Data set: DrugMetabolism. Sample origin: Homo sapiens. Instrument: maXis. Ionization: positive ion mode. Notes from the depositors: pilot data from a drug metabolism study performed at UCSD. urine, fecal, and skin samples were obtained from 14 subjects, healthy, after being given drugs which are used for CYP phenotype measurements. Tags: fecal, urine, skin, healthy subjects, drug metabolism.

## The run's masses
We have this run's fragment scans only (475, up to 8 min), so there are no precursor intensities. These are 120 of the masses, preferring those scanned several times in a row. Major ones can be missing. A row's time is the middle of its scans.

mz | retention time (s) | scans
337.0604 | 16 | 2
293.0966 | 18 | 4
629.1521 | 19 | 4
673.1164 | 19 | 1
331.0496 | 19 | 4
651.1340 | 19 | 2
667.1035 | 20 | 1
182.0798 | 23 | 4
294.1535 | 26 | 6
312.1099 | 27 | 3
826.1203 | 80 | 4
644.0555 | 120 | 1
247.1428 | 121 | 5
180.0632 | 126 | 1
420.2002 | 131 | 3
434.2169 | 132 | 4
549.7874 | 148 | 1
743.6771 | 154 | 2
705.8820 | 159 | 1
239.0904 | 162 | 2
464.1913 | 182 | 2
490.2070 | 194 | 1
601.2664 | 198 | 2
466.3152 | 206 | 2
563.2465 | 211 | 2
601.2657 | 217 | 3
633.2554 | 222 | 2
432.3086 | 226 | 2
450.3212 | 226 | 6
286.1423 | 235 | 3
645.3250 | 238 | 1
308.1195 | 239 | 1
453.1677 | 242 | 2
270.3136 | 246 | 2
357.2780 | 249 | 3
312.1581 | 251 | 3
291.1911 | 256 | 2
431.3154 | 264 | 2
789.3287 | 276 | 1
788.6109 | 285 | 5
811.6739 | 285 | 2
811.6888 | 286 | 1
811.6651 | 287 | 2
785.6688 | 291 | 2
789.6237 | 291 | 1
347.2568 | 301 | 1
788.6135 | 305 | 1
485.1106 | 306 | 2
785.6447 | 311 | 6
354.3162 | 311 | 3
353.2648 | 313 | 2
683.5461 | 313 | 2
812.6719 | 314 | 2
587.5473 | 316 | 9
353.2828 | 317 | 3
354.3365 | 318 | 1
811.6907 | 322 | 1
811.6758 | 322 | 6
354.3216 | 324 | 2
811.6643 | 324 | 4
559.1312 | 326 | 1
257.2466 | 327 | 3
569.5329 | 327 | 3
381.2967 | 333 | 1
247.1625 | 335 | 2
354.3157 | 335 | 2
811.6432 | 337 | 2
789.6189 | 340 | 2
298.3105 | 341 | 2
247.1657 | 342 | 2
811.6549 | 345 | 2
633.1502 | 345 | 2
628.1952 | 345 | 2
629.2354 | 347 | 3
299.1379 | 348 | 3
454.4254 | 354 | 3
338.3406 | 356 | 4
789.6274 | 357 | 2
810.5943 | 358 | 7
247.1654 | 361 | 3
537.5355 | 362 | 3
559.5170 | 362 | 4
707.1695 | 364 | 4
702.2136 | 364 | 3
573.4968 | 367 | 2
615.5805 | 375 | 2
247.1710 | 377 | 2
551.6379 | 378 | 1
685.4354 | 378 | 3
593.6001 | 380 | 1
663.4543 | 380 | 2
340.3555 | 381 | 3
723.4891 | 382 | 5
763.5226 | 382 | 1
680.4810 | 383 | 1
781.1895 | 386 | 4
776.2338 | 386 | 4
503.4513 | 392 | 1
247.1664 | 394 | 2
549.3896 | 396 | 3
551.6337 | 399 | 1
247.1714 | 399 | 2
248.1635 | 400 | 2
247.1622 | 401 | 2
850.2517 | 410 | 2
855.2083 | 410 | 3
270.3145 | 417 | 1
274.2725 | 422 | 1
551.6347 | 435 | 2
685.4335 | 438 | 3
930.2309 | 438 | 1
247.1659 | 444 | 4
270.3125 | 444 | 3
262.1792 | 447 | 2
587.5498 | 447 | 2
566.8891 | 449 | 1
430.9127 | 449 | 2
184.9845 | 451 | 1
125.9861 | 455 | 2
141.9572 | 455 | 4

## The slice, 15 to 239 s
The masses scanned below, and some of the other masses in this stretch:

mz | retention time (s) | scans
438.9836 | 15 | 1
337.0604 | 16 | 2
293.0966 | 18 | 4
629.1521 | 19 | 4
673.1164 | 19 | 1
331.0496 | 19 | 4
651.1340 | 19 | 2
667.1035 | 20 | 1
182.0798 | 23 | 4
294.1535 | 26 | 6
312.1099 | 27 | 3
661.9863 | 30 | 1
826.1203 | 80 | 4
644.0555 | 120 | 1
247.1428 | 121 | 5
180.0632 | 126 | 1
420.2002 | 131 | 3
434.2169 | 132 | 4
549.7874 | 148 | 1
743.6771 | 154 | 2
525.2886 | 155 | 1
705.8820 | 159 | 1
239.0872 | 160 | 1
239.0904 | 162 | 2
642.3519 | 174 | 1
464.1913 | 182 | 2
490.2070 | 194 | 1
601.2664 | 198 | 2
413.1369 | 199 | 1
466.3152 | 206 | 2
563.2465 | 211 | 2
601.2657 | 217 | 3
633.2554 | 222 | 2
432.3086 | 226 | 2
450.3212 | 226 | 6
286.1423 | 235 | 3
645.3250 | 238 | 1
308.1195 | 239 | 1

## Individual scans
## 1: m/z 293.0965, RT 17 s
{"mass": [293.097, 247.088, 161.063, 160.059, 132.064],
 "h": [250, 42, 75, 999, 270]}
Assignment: [M+H]+ of C10H16N2O8: EDTA, O=C(O)CN(CCN(CC(=O)O)CC(=O)O)CC(=O)O.
Peak assignments:
m/z 132.064 C5H10NO3+
m/z 160.059 C6H10NO4+
m/z 293.097 C10H17N2O8+ precursor
Possible structures for C10H16N2O8 [M+H]+ (probability):
EDTA, O=C(O)CN(CCN(CC(=O)O)CC(=O)O)CC(=O)O (94%)
other (6%)

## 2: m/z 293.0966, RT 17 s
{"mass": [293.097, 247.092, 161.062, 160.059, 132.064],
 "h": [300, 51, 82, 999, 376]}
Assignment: Neutral formula C10H16N2O8 ([M+H]+); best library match EDTA, SMILES O=C(O)CN(CCN(CC(=O)O)CC(=O)O)CC(=O)O.
Peak assignments:
m/z 132.064 C5H10NO3+
m/z 160.059 C6H10NO4+
m/z 247.092 C9H15N2O6+
m/z 293.097 C10H17N2O8+ precursor

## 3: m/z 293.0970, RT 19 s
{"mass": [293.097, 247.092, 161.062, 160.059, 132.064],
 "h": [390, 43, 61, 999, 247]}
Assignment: Level 2: EDTA | C10H16N2O8 | [M+H]+ | O=C(O)CN(CCN(CC(=O)O)CC(=O)O)CC(=O)O No standard was run, so an isomer is possible.
Peak assignments:
m/z 132.064 C5H10NO3+
m/z 160.059 C6H10NO4+
m/z 247.092 C9H15N2O6+
m/z 293.097 C10H17N2O8+ precursor

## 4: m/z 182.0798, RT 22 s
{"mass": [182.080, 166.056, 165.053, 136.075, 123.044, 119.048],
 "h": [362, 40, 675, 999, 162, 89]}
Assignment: Putatively Tyrosine (C9H11NO3, [M+H]+): C(N)(Cc1ccc(O)cc1)C(=O)O Isomers are not excluded.
Peak assignments:
m/z 119.048 C8H7O+
m/z 123.044 C7H7O2+
m/z 136.075 C8H10NO+
m/z 165.053 C9H9O3+
m/z 182.080 C9H12NO3+ precursor

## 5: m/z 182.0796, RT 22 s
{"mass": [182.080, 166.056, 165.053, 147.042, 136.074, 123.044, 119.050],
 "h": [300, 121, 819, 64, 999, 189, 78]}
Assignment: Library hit: Tyrosine; C9H11NO3; [M+H]+; NC(Cc1ccc(O)cc1)C(=O)O.
Peak assignments:
m/z 123.044 C7H7O2+
m/z 136.074 C8H10NO+
m/z 165.053 C9H9O3+
m/z 182.080 C9H12NO3+ precursor

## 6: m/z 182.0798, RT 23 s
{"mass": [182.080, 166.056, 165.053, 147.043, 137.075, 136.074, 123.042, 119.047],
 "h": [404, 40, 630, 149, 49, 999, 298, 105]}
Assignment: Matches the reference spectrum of Tyrosine. Formula C9H11NO3, ion [M+H]+, structure NC(Cc1ccc(O)cc1)C(=O)O.
Peak assignments:
m/z 119.047 C8H7O+
m/z 123.042 C7H7O2+
m/z 136.074 C8H10NO+
m/z 147.043 C9H7O2+
m/z 165.053 C9H9O3+
m/z 182.080 C9H12NO3+ precursor

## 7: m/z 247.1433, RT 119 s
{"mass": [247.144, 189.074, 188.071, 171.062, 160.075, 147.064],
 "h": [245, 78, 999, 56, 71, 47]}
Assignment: Composition C14H19N2O2+; not identified further.
Peak assignments:
m/z 160.075 C10H10NO+
m/z 188.071 C11H10NO2+
m/z 247.144 C14H19N2O2+ precursor

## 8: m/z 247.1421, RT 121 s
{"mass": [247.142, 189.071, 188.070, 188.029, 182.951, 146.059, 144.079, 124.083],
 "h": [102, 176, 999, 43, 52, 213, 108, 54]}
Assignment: Composition C14H19N2O2+; not identified further.
Peak assignments:
m/z 144.079 C10H10N+
m/z 146.059 C9H8NO+
m/z 188.070 C11H10NO2+
m/z 247.142 C14H19N2O2+ precursor

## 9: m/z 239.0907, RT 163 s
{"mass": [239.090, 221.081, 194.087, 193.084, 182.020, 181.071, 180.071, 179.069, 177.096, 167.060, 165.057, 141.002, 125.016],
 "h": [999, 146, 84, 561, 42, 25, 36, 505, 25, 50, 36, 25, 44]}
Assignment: Likely formula C12H14O5 ([M+H]+, ion C12H15O5+).
Peak assignments:
m/z 179.069 C10H11O3+
m/z 193.084 C11H13O3+
m/z 221.081 C12H13O4+
m/z 239.090 C12H15O5+ precursor
Possible structures for C12H14O5 [M+H]+ (probability):
3-carboxy-4-methyl-5-propylene-2-furanpropanoic acid, CC=Cc1oc(CCC(=O)O)c(C(=O)O)c1C (35%)
3,4-dimethyl-5-carboxyethyl-2-furanacrylic acid, Cc1c(C=CC(=O)O)oc(CCC(=O)O)c1C (14%)
CC1=CC(=O)C(CC(=O)O)(CC(=O)O)C(C)=C1 (4%)
CC1=CC=C(C)C(CC(=O)O)(CC(=O)O)C1=O (3%)
other (44%)

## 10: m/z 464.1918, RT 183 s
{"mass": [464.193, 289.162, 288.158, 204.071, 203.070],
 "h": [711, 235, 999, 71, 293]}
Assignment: Likely formula C23H29NO9 ([M+H]+, ion C23H30NO9+).
Peak assignments:
m/z 203.070 C12H11O3+
m/z 288.158 C17H22NO3+
m/z 464.193 C23H30NO9+ precursor
Possible structures for C23H29NO9 [M+H]+ (probability):
COc1cc(C=CC=CC(=O)N2CCCCC2)ccc1OC1OC(C(=O)O)C(O)C(O)C1O (in silico) (20%)
other (80%)

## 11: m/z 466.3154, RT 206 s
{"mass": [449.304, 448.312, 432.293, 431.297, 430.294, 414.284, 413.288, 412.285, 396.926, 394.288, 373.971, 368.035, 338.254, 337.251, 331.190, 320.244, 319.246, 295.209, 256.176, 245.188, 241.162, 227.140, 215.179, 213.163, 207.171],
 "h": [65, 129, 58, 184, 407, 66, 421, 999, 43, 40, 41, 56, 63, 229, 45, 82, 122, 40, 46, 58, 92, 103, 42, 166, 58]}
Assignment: Formula C26H43NO6, ion [M+H]+. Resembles glycocholic acid (CC(CCC(=O)NCC(=O)O)C1CCC2C3C(O)CC4CC(O)CCC4(C)C3CC(O)C12C) but not peak for peak; possibly an isomer.
Peak assignments:
m/z 213.163 C16H21+
m/z 215.179 C16H23+
m/z 227.140 C16H19O+
m/z 295.209 C14H31O6+
m/z 319.246 C17H35O5+
m/z 320.244 C16H34NO5+
m/z 337.251 C24H33O+
m/z 412.285 C26H38NO3+
m/z 430.294 C26H40NO4+

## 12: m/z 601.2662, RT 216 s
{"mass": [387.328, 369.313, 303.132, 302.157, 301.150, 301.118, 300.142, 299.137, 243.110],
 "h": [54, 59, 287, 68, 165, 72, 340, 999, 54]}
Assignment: Likely formula C33H36N4O7 ([M+H]+, ion C33H37N4O7+).
Peak assignments:
m/z 299.137 C17H19N2O3+
m/z 301.118 C16H17N2O4+
m/z 302.157 C14H24NO6+
m/z 303.132 C16H19N2O4+

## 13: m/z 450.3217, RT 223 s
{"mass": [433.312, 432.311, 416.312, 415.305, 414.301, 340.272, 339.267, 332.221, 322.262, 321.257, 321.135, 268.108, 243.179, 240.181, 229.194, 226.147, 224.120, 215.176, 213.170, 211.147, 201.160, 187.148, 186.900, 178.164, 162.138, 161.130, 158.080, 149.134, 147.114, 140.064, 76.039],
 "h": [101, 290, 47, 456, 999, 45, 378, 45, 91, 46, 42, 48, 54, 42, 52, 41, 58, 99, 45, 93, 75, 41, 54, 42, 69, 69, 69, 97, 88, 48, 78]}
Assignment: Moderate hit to Glycoursodeoxycholic acid, C(C)(CCC(=O)NCC(=O)O)C1CCC2C3C(O)CC4CC(O)CCC4(C)C3CCC12C; C26H43NO5 as [M+H]+. The formula is firmer than the structure. Alternative with the same formula: Glycohyodeoxycholic acid (CC(CCC(=O)NCC(=O)O)C1CCC2C3CC(O)C4CC(O)CCC4(C)C3CCC12C).
Peak assignments:
m/z 158.080 C7H12NO3+
m/z 161.130 C12H17+
m/z 187.148 C14H19+
m/z 211.147 C16H19+
m/z 229.194 C17H25+
m/z 321.257 C24H33+
m/z 339.267 C24H35O+
m/z 414.301 C26H40NO3+
m/z 432.311 C26H42NO4+

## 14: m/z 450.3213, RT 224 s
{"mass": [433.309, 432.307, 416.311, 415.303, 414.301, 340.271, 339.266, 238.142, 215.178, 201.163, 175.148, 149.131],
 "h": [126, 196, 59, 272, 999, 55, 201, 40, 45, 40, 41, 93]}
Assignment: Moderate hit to Glycoursodeoxycholic acid, CC(CCC(=O)NCC(=O)O)C1CCC2C3C(O)CC4CC(O)CCC4(C)C3CCC12C; C26H43NO5 as [M+H]+. The formula is firmer than the structure. Could also be Glycohyodeoxycholic acid (CC(CCC(=O)NCC(=O)O)C1CCC2C3CC(O)C4CC(O)CCC4(C)C3CCC12C).
Peak assignments:
m/z 175.148 C13H19+
m/z 201.163 C15H21+
m/z 215.178 C16H23+
m/z 238.142 C13H20NO3+
m/z 339.266 C24H35O+
m/z 414.301 C26H40NO3+
m/z 432.307 C26H42NO4+

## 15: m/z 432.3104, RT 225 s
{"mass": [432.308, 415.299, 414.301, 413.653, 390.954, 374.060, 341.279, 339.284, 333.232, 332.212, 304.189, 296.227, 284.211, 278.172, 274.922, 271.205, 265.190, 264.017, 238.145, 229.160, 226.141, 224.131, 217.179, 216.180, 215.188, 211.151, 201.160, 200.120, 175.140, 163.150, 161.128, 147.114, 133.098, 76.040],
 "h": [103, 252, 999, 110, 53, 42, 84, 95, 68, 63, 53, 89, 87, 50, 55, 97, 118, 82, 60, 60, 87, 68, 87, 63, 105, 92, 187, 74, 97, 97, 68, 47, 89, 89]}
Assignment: Comes out with scan 13, and the two masses fit one molecule, C26H43NO5, as [M+H]+ there and [M+H-H2O]+ here. So this ion is probably C26H42NO4+.
Peak assignments:
m/z 76.040 C2H6NO2+
m/z 217.179 C12H25O3+
m/z 226.141 C12H20NO3+
m/z 229.160 C16H21O+
m/z 238.145 C13H20NO3+
m/z 271.205 C19H27O+
m/z 278.172 C16H24NO3+
m/z 304.189 C18H26NO3+
m/z 339.284 C21H39O3+
m/z 414.301 C26H40NO3+
m/z 432.308 C26H42NO4+ precursor

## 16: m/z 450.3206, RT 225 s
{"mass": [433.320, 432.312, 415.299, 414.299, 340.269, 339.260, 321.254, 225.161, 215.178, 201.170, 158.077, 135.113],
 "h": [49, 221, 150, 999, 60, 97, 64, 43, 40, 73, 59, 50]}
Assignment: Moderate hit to Glycoursodeoxycholic acid, CC(CCC(=O)NCC(=O)O)C1CCC2C3C(O)CC4CC(O)CCC4(C)C3CCC12C; C26H43NO5 as [M+H]+. The formula is firmer than the structure. The isomer Glycohyodeoxycholic acid (CC(CCC(=O)NCC(=O)O)C1CCC2C3CC(O)C4CC(O)CCC4(C)C3CCC12C) fits about as well.
Peak assignments:
m/z 215.178 C16H23+
m/z 321.254 C24H33+
m/z 414.299 C26H40NO3+
m/z 432.312 C26H42NO4+

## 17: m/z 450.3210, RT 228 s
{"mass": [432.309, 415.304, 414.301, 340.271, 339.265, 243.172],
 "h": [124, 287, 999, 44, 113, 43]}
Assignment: Glycoursodeoxycholic acid, CC(CCC(=O)NCC(=O)O)C1CCC2C3C(O)CC4CC(O)CCC4(C)C3CCC12C or a close isomer (C26H43NO5, [M+H]+).
Peak assignments:
m/z 243.172 C17H23O+
m/z 339.265 C24H35O+
m/z 414.301 C26H40NO3+
m/z 432.309 C26H42NO4+

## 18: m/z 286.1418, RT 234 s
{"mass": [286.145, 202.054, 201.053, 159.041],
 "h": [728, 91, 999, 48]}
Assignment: Composition C17H20NO3+; not identified further.
Peak assignments:
m/z 201.053 C12H9O3+
m/z 286.145 C17H20NO3+ precursor

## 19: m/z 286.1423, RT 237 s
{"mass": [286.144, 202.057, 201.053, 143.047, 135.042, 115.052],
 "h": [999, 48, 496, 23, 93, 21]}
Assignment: Level 2: Piperine | C17H19NO3 | [M+H]+ | O=C(C=CC=Cc1ccc2c(c1)OCO2)N1CCCCC1 A positional isomer or stereoisomer could give the same spectrum.
Peak assignments:
m/z 115.052 C9H7+
m/z 135.042 C8H7O2+
m/z 201.053 C12H9O3+
m/z 286.144 C17H20NO3+ precursor

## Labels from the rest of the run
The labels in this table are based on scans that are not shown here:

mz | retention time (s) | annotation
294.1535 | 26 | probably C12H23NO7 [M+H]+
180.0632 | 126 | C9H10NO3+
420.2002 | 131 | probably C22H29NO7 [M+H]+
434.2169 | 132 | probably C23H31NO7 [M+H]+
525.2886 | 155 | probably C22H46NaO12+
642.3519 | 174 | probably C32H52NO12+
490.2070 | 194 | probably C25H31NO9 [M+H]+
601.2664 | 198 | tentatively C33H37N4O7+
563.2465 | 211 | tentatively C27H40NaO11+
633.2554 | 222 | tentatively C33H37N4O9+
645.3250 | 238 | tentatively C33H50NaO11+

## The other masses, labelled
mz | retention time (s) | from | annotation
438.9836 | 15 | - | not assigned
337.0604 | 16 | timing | probably [M+2Na-H]+ of the molecule that gives 293.0966 (EDTA), usually a lab contaminant
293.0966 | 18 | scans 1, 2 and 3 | EDTA, C10H16N2O8 [M+H]+, usually a lab contaminant
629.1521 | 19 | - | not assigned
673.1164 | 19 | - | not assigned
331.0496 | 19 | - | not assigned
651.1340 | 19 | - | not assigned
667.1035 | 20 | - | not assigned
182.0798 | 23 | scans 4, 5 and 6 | putatively Tyrosine, C9H11NO3 [M+H]+
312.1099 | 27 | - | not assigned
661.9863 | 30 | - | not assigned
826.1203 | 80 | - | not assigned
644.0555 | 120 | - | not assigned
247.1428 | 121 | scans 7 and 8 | C14H19N2O2+
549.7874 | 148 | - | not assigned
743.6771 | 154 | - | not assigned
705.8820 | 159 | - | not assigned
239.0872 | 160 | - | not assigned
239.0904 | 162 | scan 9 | probably C12H14O5 [M+H]+
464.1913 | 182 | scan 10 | probably C23H29NO9 [M+H]+
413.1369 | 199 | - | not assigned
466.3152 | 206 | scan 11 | tentatively glycocholic acid or an isomer, C26H43NO6 [M+H]+
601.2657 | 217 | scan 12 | probably C33H36N4O7 [M+H]+
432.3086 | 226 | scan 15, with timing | probably [M+H-H2O]+ of the molecule that gives 450.3212 (Glycoursodeoxycholic acid or an isomer)
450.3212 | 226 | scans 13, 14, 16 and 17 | Glycoursodeoxycholic acid or an isomer, C26H43NO5 [M+H]+
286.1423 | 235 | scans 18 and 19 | putatively Piperine, C17H19NO3 [M+H]+
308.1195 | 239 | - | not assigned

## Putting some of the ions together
- At 18 s, 2 masses probably come from one molecule, EDTA (C10H16N2O8), usually a lab contaminant: 293.0966 [M+H]+ and 337.0604 [M+2Na-H]+.
- At 226 s, 2 masses probably come from one molecule, Glycoursodeoxycholic acid or an isomer (C26H43NO5): 450.3212 [M+H]+ and 432.3086 [M+H-H2O]+.